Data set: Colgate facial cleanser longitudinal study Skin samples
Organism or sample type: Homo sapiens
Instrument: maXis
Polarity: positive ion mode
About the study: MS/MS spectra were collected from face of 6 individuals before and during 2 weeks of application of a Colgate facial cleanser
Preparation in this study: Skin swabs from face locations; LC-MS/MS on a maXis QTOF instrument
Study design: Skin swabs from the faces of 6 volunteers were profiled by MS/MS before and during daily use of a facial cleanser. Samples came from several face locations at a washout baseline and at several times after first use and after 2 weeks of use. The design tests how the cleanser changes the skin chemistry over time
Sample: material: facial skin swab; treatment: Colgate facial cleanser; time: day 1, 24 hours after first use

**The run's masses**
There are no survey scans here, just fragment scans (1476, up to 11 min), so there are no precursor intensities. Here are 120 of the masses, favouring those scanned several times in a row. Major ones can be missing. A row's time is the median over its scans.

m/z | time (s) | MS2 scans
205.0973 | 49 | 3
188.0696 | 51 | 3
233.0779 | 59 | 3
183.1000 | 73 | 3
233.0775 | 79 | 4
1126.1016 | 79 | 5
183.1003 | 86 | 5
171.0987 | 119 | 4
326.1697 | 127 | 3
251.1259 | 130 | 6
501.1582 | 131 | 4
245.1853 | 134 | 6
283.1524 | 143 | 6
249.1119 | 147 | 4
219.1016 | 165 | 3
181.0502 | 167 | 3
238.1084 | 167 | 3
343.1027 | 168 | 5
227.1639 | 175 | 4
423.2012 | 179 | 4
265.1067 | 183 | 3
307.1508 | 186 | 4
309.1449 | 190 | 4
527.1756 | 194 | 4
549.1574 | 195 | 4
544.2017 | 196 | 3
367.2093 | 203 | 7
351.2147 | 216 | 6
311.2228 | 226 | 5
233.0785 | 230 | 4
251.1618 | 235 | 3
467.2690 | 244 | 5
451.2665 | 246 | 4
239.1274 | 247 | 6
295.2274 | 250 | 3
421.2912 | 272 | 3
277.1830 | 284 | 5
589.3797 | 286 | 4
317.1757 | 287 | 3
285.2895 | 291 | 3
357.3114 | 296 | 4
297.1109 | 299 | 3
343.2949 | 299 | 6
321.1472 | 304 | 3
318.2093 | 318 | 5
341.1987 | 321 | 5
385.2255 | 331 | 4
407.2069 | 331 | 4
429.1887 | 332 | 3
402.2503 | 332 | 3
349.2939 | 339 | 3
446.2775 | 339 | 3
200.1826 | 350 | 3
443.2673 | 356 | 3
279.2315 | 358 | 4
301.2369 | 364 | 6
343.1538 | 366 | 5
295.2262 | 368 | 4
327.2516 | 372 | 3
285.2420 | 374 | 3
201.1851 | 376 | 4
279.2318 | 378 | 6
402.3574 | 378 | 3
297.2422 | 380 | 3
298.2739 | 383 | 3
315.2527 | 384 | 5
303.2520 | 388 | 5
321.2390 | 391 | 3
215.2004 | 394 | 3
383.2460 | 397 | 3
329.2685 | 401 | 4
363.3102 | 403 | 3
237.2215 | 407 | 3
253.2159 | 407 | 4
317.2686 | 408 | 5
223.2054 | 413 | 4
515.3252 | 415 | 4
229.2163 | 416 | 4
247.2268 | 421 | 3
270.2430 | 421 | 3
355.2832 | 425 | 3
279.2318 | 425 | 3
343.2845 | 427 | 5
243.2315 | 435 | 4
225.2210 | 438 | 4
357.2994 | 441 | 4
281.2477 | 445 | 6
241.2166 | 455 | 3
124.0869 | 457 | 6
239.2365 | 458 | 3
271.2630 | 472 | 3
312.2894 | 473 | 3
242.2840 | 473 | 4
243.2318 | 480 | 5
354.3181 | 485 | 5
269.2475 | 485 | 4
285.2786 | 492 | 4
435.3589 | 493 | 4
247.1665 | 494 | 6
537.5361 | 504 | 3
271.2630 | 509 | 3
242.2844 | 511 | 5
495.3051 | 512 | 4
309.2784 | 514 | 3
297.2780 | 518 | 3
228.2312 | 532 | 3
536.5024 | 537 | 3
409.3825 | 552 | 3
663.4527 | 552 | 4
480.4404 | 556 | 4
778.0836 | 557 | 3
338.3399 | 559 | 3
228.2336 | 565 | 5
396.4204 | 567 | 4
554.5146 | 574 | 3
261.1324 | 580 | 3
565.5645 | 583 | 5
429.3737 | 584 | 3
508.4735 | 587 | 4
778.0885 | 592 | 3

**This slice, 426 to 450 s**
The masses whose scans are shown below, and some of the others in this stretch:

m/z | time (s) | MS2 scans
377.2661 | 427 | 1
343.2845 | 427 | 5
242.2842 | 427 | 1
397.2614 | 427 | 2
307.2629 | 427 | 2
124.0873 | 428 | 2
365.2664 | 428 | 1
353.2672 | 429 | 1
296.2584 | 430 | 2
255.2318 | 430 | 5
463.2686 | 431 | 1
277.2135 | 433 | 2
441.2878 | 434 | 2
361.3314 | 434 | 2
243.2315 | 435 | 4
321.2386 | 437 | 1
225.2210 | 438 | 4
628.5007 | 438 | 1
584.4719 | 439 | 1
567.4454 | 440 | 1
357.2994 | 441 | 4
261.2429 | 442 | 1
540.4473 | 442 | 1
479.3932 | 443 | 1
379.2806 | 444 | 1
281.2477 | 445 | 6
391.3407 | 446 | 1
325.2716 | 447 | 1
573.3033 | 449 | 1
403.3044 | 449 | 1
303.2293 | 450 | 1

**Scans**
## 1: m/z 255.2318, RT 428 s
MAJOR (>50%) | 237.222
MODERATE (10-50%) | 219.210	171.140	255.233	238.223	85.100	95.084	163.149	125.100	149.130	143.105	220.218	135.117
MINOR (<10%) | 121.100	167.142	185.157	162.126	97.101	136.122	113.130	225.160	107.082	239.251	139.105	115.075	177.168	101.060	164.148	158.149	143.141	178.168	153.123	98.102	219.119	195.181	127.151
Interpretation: Ion formula C16H31O2+; adduct and structure open. (p = 1.00).
Annotated peaks: 255.233 precursor; 237.222 C16H29O+ (H2O lost); 219.210 C16H27+ (2 H2O lost); 167.142 C11H19O+ (C5H12O lost); 143.105 C8H15O2+; 135.117 C10H15+; 121.100 C9H13+; 115.075 C6H11O2+; 101.060 C5H9O2+; 97.101 C7H13+; 85.100 C6H13+

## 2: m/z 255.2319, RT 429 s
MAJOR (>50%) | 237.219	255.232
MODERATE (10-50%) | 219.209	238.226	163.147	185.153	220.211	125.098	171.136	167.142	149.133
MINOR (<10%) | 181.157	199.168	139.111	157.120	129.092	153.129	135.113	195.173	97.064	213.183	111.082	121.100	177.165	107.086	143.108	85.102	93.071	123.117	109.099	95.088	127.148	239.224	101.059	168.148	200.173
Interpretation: Ion formula C16H31O2+; adduct and structure open. (p = 1.00).
Annotated peaks: 255.232 precursor; 237.219 C16H29O+ (H2O lost); 219.209 C16H27+ (2 H2O lost); 213.183 C13H25O2+ (C3H6 lost); 199.168 C12H23O2+ (C4H8 lost); 195.173 C13H23O+ (C3H8O lost); 185.153 C11H21O2+ (C5H10 lost); 181.157 C12H21O+ (C4H10O lost); 177.165 C13H21+; 167.142 C11H19O+ (C5H12O lost); 143.108 C8H15O2+; 139.111 C9H15O+; 121.100 C9H13+; 107.086 C8H11+; 97.064 C6H9O+; 93.071 C7H9+; 85.102 C6H13+

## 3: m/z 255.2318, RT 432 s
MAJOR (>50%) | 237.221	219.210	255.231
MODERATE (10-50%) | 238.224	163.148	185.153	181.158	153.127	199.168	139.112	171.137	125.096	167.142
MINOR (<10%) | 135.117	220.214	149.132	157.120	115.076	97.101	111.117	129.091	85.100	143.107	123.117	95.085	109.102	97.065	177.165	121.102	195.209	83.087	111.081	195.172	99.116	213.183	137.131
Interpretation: Ion formula C16H31O2+; adduct and structure open. (p = 1.00).
Annotated peaks: 255.231 precursor; 237.221 C16H29O+ (H2O lost); 219.210 C16H27+ (2 H2O lost); 199.168 C12H23O2+ (C4H8 lost); 185.153 C11H21O2+ (C5H10 lost); 181.158 C12H21O+ (C4H10O lost); 171.137 C10H19O2+ (C6H12 lost); 167.142 C11H19O+ (C5H12O lost); 153.127 C10H17O+; 143.107 C8H15O2+; 139.112 C9H15O+; 135.117 C10H15+; 129.091 C7H13O2+; 125.096 C8H13O+; 123.117 C9H15+; 115.076 C6H11O2+; 111.117 C8H15+; 109.102 C8H13+; 97.101 C7H13+; 97.065 C6H9O+; 95.085 C7H11+; 85.100 C6H13+

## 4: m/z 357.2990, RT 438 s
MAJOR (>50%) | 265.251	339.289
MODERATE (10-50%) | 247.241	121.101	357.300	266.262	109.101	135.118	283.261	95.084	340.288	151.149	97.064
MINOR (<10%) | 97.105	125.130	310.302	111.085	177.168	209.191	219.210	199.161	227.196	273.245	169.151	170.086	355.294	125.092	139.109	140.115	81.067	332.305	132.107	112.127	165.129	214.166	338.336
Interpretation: C21H40O4, [M+H]+: MG 18:1 or an isomer (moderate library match).
Annotated peaks: 357.300 precursor; 339.289 C21H39O3+ (H2O lost); 283.261 C18H35O2+ (C3H6O2 lost); 265.251 C18H33O+ (C3H8O3 lost); 247.241 C18H31+; 209.191 C14H25O+; 151.149 C11H19+; 135.118 C10H15+; 121.101 C9H13+; 109.101 C8H13+; 97.064 C6H9O+

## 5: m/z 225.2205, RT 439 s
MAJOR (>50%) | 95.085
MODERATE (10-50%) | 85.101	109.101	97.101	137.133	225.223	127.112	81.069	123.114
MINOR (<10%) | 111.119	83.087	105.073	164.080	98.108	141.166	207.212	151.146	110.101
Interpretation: Ion formula C15H29O+; adduct and structure open. (p = 1.00).
Annotated peaks: 225.223 precursor; 207.212 C15H27+ (H2O lost); 137.133 C10H17+ (C5H12O lost); 127.112 C8H15O+ (C7H14 lost); 109.101 C8H13+; 97.101 C7H13+; 95.085 C7H11+; 85.101 C6H13+; 81.069 C6H9+

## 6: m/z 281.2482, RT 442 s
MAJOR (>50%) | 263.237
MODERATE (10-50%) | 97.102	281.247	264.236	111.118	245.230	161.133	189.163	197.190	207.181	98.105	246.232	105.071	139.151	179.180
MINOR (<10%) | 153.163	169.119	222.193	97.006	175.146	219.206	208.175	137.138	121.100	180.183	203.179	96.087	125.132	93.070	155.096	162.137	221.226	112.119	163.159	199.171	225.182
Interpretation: Ion formula C18H33O2+; adduct and structure open. (p = 0.96).
Annotated peaks: 281.247 precursor; 263.237 C18H31O+ (H2O lost); 221.226 C16H29+ (C2H4O2 lost); 203.179 C15H23+; 197.190 C13H25O+ (C5H8O lost); 179.180 C13H23+; 153.163 C11H21+; 125.132 C9H17+; 121.100 C9H13+; 97.102 C7H13+; 93.070 C7H9+

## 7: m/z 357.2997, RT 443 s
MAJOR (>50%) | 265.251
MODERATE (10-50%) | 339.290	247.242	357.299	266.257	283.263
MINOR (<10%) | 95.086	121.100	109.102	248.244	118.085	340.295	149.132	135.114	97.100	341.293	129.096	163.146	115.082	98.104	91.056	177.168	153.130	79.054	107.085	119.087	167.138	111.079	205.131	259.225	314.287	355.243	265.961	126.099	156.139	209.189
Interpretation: C21H40O4, [M+H]+: MG 18:1 or an isomer (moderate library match).
Annotated peaks: 357.299 precursor; 339.290 C21H39O3+ (H2O lost); 283.263 C18H35O2+ (C3H6O2 lost); 265.251 C18H33O+ (C3H8O3 lost); 247.242 C18H31+; 209.189 C14H25O+; 149.132 C11H17+; 121.100 C9H13+; 109.102 C8H13+; 107.085 C8H11+; 97.100 C7H13+; 95.086 C7H11+; 79.054 C6H7+

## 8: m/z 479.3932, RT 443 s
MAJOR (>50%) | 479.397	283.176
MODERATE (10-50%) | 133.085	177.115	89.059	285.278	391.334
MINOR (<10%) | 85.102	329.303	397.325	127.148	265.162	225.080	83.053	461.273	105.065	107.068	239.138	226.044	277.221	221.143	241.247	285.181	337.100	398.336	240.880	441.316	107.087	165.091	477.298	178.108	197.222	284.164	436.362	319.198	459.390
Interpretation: C26H55O7+; most likely C26H54O7 as [M+H]+. No structure assigned. (p = 0.84).
Candidates for C26H54O7 [M+H]+, with the chance of each: 3,6,9,12,15,18-Hexaoxadotriacontan-1-ol, CCCCCCCCCCCCCCOCCOCCOCCOCCOCCOCCO, p=38%; CCCCCCCCCCOCCOCCOCCOCCOCCOCCCCCCO, p=5%; CCCCCCCCOCCOCCOCCOCCOCCOCCOCCCCCC, p=4%; CCCCCCCOCCOCCOCCOCCOCCOCCOCCCCCCC, p=4%; something else, p=49%
Annotated peaks: 479.397 precursor; 329.303 C20H41O3+; 285.278 C18H37O2+; 283.176 C12H27O7+; 265.162 C12H25O6+; 165.091 C10H13O2+; 127.148 C9H19+; 85.102 C6H13+

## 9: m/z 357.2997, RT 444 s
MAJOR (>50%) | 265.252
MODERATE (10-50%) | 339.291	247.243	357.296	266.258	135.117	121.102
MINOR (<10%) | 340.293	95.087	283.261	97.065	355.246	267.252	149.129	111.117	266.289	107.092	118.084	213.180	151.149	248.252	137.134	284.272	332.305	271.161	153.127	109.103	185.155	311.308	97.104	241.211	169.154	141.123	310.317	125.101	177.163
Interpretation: Level 3: C21H40O4 | [M+H]+ | MG 18:1 or isomer.
Annotated peaks: 357.296 precursor; 339.291 C21H39O3+ (H2O lost); 283.261 C18H35O2+ (C3H6O2 lost); 265.252 C18H33O+ (C3H8O3 lost); 247.243 C18H31+; 177.163 C13H21+; 153.127 C10H17O+; 151.149 C11H19+; 137.134 C10H17+; 135.117 C10H15+; 111.117 C8H15+; 97.065 C6H9O+; 95.087 C7H11+

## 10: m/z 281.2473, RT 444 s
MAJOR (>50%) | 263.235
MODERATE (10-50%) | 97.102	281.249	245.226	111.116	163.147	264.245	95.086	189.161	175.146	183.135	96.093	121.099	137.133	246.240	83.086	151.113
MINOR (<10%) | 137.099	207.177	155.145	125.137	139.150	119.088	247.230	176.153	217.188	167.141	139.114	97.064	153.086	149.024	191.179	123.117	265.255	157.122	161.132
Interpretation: Ion formula C18H33O2+; adduct and structure open. (p = 1.00).
Annotated peaks: 281.249 precursor; 263.235 C18H31O+ (H2O lost); 245.226 C18H29+ (2 H2O lost); 191.179 C14H23+ (C4H10O2 lost); 167.141 C11H19O+; 163.147 C12H19+; 157.122 C9H17O2+; 137.133 C10H17+; 123.117 C9H15+; 111.116 C8H15+; 97.102 C7H13+; 97.064 C6H9O+; 95.086 C7H11+; 83.086 C6H11+

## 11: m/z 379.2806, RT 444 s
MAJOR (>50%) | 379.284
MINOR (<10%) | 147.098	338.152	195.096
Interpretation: Elutes with scan 4, and together they fit one molecule, C21H40O4, as [M+H]+ there and [M+Na]+ here. So this ion is probably C21H40NaO4+.

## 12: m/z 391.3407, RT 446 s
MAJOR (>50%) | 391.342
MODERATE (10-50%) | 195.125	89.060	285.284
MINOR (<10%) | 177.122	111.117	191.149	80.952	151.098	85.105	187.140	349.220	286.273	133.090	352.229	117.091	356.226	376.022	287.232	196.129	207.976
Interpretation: Ion formula probably C22H47O5+.

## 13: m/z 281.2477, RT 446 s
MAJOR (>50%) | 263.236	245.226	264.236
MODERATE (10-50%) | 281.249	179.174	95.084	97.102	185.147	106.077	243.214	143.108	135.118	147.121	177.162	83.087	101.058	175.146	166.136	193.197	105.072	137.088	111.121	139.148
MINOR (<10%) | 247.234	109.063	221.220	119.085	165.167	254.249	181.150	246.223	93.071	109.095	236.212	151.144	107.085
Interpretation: Ion formula C18H33O2+; adduct and structure open. (p = 1.00).
Annotated peaks: 281.249 precursor; 263.236 C18H31O+ (H2O lost); 245.226 C18H29+ (2 H2O lost); 177.162 C13H21+; 143.108 C8H15O2+; 139.148 C10H19+; 119.085 C9H11+; 107.085 C8H11+; 101.058 C5H9O2+; 97.102 C7H13+; 95.084 C7H11+; 93.071 C7H9+; 83.087 C6H11+

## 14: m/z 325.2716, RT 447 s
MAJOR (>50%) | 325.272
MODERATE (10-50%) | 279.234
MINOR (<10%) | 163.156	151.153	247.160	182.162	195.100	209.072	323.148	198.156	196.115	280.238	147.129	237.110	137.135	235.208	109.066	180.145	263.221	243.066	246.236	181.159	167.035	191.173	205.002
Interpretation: Ion formula C20H37O3+; adduct and structure open. This scan alone may not settle the call.

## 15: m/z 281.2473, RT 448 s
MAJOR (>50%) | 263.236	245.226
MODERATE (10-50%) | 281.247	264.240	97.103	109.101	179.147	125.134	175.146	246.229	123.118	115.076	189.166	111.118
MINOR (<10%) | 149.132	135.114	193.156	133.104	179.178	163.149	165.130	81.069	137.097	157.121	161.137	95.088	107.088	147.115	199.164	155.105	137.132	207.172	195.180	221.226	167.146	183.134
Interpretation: Ion formula C18H33O2+; adduct and structure open. This scan alone may not settle the call. (p = 0.97).
Annotated peaks: 281.247 precursor; 263.236 C18H31O+ (H2O lost); 245.226 C18H29+ (2 H2O lost); 221.226 C16H29+ (C2H4O2 lost); 207.172 C14H23O+ (C4H10O lost); 163.149 C12H19+; 157.121 C9H17O2+; 155.105 C9H15O2+; 149.132 C11H17+; 137.132 C10H17+; 137.097 C9H13O+; 123.118 C9H15+; 115.076 C6H11O2+; 111.118 C8H15+; 109.101 C8H13+; 81.069 C6H9+

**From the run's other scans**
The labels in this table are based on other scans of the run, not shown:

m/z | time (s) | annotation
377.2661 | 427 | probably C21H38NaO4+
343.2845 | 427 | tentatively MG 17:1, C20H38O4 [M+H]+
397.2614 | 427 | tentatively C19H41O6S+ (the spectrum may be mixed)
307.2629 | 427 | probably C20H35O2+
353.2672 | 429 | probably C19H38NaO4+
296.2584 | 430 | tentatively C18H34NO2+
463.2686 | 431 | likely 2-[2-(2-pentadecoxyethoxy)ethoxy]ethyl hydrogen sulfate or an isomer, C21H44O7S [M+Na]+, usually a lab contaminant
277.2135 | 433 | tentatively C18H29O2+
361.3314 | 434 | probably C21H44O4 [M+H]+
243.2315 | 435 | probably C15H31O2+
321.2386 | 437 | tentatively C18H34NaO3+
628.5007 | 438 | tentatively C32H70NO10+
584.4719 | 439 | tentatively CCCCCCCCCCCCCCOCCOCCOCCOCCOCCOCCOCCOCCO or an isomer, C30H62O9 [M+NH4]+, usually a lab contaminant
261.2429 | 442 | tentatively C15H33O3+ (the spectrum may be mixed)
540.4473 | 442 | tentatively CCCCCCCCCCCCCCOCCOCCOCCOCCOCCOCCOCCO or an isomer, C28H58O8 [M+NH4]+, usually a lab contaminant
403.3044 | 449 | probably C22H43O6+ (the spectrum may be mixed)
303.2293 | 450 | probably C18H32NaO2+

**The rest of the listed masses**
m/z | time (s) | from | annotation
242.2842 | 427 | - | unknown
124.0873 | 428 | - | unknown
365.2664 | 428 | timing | probably [M+Na]+ of the molecule that gives 343.2845 (tentatively MG 17:1)
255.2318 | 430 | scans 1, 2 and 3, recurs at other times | C16H31O2+ (perhaps background, or a peak's tail)
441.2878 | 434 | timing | probably [M+H]+ of the molecule that gives 463.2686 (C21H44O7S), usually a lab contaminant
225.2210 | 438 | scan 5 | C15H29O+
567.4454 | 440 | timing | probably [M+H]+ of the molecule that gives 584.4719 (tentatively CCCCCCCCCCCCCCOCCOCCOCCOCCOCCOCCOCCOCCO or an isomer), usually a lab contaminant
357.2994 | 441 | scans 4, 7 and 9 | tentatively MG 18:1 or an isomer, C21H40O4 [M+H]+
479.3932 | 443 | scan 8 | probably C26H54O7 [M+H]+
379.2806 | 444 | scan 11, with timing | probably [M+Na]+ of the molecule that gives 357.2994 (tentatively MG 18:1 or an isomer)
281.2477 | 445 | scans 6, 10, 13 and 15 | C18H33O2+
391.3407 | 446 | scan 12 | tentatively C22H47O5+
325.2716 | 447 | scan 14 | probably C20H37O3+
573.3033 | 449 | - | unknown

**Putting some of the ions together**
- At 427 s, 2 masses probably come from one molecule, tentatively MG 17:1 (C20H38O4): 343.2845 [M+H]+ and 365.2664 [M+Na]+.
- At 431 s, 2 masses probably come from one molecule, likely 2-[2-(2-pentadecoxyethoxy)ethoxy]ethyl hydrogen sulfate or an isomer (C21H44O7S), usually a lab contaminant: 463.2686 [M+Na]+ and 441.2878 [M+H]+.
- At 439 s, 2 masses probably come from one molecule, tentatively CCCCCCCCCCCCCCOCCOCCOCCOCCOCCOCCOCCOCCO or an isomer (C30H62O9), usually a lab contaminant: 584.4719 [M+NH4]+ and 567.4454 [M+H]+.
- At 441 s, 2 masses probably come from one molecule, tentatively MG 18:1 or an isomer (C21H40O4): 357.2994 [M+H]+ and 379.2806 [M+Na]+.